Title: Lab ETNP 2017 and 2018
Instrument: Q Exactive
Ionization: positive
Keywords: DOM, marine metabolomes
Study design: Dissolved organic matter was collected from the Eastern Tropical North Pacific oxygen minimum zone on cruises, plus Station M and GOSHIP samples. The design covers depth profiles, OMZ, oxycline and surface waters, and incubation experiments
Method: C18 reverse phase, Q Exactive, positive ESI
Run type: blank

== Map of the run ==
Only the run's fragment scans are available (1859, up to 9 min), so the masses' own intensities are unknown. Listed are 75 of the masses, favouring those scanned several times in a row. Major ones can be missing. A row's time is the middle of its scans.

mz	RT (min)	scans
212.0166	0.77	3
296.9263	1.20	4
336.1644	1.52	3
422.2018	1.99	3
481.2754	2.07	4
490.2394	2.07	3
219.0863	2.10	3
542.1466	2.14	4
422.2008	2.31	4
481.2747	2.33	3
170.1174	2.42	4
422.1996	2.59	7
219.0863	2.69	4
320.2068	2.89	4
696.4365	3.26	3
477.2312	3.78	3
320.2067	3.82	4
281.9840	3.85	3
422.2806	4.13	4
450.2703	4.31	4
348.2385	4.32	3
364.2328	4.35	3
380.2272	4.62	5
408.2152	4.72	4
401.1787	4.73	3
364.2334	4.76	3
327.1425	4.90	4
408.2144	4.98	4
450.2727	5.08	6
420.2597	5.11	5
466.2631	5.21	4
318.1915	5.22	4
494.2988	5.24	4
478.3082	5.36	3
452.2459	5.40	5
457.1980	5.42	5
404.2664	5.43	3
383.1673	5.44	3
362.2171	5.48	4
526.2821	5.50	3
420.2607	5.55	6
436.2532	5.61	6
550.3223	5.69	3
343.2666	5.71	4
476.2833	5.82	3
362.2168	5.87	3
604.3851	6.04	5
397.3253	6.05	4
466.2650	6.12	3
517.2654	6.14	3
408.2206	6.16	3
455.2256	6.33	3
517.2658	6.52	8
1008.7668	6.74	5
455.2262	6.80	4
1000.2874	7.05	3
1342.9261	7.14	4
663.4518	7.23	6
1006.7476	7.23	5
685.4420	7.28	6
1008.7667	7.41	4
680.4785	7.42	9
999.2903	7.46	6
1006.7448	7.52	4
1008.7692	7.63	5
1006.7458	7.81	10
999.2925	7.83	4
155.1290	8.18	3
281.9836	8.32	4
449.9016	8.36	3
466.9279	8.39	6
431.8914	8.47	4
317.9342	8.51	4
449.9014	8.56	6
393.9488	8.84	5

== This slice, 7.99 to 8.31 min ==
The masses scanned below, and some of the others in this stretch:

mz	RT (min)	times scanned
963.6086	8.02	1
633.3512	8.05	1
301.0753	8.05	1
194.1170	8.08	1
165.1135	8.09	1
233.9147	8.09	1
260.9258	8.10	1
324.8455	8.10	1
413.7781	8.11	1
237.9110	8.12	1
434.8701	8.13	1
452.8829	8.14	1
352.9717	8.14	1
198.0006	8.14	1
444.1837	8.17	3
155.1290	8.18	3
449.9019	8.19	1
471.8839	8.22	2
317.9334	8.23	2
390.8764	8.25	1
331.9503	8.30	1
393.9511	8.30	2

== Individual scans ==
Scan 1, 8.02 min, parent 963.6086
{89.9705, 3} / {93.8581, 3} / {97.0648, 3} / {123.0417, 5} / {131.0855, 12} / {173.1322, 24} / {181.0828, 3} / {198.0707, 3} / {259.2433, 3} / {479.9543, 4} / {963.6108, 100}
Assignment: By mass alone: 173.1322 C13H17+, 131.0855 C10H11+, 97.0648 C6H9O+. No formula scored well. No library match.

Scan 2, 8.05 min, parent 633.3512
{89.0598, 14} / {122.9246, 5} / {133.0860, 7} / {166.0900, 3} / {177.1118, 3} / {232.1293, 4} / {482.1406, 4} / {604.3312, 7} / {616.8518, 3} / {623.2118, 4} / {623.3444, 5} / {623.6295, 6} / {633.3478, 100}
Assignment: By mass alone: 133.0860 C6H13O3+, 89.0598 C4H9O2+. Often a marker: 133.0860 (polyethylene glycol unit), 89.0598 (polyethylene glycol unit); isomers are possible. No formula scored well. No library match.

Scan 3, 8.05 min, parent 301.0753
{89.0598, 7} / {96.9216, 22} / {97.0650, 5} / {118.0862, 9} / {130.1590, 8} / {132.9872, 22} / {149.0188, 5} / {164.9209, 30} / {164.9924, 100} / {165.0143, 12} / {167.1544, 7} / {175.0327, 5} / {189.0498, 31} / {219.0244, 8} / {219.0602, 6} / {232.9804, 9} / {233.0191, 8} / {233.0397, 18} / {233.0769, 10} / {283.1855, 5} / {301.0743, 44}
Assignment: By mass alone: 89.0598 C4H9O2+. No formula scored well. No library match.

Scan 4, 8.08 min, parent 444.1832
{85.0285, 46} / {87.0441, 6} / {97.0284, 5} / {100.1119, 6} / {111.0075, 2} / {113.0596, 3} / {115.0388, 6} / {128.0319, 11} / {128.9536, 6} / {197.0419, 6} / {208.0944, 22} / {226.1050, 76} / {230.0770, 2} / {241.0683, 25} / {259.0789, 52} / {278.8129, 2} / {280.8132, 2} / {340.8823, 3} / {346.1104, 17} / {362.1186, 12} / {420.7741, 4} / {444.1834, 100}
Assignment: Ion C18H31NNaO10+, likely [M+Na]+ of C18H31NO10; structure open. (p = 0.77).
Peak assignments: m/z 85.0285 C4H5O2+; m/z 87.0441 C4H7O2+; m/z 97.0284 C5H5O2+; m/z 100.1119 C6H14N+; m/z 115.0388 C5H7O3+; m/z 128.0319 C3H7NNaO3+; m/z 197.0419 C7H10NaO5+; m/z 208.0944 C9H15NNaO3+; m/z 226.1050 C9H17NNaO4+; m/z 241.0683 C9H14NaO6+; m/z 259.0789 C9H16NaO7+; m/z 346.1104 C12H21NNaO9+ (C6H10O lost); m/z 444.1834 precursor

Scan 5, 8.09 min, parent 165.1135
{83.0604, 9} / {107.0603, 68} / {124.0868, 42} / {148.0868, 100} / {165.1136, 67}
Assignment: The ion is C8H13N4+. (p = 1.00).
Peak assignments: m/z 83.0604 C4H7N2+ (C4H6N2 lost); m/z 107.0603 C6H7N2+ (C2H6N2 lost); m/z 124.0868 C6H10N3+ (C2H3N lost); m/z 148.0868 C8H10N3+ (NH3 lost); m/z 165.1136 precursor

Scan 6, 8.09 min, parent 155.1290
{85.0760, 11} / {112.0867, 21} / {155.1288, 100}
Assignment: [M+H]+ of C7H14N4; a weak lead is 1,3,6,8-tetrazatricyclo[4.3.1.13,8]undecane, C1CN2CN3CN1CN(C2)C3 or something close to it. (p = 0.50).
Peak assignments: m/z 85.0760 C4H9N2+ (C3H6N2 lost); m/z 112.0867 C5H10N3+ (C2H5N lost); m/z 155.1288 precursor
Structure candidates, most likely first: 1,3,6,8-tetrazatricyclo[4.3.1.13,8]undecane, C1CN2CN3CN1CN(C2)C3 as [M+H]+ (0.39); 2-methyl-1,3,5,7-tetrazatricyclo[3.3.1.13,7]decane, CC1N2CN3CN(C2)CN1C3 as [M+H]+ (0.08); 1-methyl-3,5,7-triaza-1-azoniatricyclo[3.3.1.13,7]decane, C[N+]12CN3CN(CN(C3)C1)C2 as [M]+ (0.05); not listed (0.48)

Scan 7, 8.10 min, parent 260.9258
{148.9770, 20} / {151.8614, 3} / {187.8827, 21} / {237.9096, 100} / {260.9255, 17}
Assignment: Reads as inorganic or metal-containing ion. (p = 0.80)

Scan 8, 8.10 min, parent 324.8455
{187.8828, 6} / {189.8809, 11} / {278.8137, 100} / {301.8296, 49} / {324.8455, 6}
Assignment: Reads as inorganic or metal-containing ion. (p = 0.80)

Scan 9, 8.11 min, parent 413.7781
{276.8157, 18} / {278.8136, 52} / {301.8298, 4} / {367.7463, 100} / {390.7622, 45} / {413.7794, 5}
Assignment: Reads as inorganic or metal-containing ion. (p = 0.80)

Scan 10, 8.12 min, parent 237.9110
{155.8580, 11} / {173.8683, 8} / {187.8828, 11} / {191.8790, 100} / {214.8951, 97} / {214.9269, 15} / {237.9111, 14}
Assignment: Reads as inorganic or metal-containing ion. (p = 0.80)

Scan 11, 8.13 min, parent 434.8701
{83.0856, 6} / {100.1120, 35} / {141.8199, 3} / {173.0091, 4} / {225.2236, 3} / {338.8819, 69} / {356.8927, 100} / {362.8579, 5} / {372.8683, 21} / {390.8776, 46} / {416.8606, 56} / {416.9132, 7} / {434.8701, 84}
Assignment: Reads as inorganic or metal-containing ion. (p = 0.80)

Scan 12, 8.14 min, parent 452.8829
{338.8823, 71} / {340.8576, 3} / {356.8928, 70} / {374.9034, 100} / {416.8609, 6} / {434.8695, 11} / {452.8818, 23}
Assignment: Reads as inorganic or metal-containing ion. (p = 0.80)

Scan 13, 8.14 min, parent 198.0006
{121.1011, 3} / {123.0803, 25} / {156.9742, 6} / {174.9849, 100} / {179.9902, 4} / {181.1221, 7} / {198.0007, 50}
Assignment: Reads as metal adduct ion. (p = 0.51)

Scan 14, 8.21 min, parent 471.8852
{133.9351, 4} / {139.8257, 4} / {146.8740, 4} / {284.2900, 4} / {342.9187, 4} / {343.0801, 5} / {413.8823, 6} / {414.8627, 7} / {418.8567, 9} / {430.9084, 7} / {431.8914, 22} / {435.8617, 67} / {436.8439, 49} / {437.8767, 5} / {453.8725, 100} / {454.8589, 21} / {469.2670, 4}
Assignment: Reads as inorganic or metal-containing ion. (p = 0.80)

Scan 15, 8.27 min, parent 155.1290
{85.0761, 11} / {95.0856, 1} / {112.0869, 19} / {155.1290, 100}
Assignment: Ion C7H15N4+, likely [M+H]+ of C7H14N4; structure open. (p = 0.94).
Peak assignments: m/z 85.0761 C4H9N2+ (C3H6N2 lost); m/z 112.0869 C5H10N3+ (C2H5N lost); m/z 155.1290 precursor

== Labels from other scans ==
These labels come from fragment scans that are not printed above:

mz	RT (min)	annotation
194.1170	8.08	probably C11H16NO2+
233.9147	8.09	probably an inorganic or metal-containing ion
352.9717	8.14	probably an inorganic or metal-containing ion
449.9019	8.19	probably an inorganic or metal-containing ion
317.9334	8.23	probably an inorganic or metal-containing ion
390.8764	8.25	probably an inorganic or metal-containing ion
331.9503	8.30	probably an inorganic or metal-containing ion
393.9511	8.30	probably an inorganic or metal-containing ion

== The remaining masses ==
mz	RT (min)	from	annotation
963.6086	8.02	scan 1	no label
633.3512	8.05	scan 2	no label
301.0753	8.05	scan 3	no label
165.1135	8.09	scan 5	C8H13N4+
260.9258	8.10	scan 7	probably an inorganic or metal-containing ion
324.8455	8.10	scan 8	probably an inorganic or metal-containing ion
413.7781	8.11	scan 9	probably an inorganic or metal-containing ion
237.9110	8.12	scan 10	probably an inorganic or metal-containing ion
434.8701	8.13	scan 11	probably an inorganic or metal-containing ion
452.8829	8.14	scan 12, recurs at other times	probably an inorganic or metal-containing ion (perhaps background, or a peak's tail)
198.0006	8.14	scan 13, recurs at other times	probably a metal adduct ion (perhaps background, or a peak's tail)
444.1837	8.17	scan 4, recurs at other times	probably C18H31NO10 [M+Na]+ (perhaps background, or a peak's tail)
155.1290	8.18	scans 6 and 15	tentatively 1,3,6,8-tetrazatricyclo[4.3.1.13,8]undecane or an isomer, C7H14N4 [M+H]+, usually a lab contaminant
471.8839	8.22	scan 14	probably an inorganic or metal-containing ion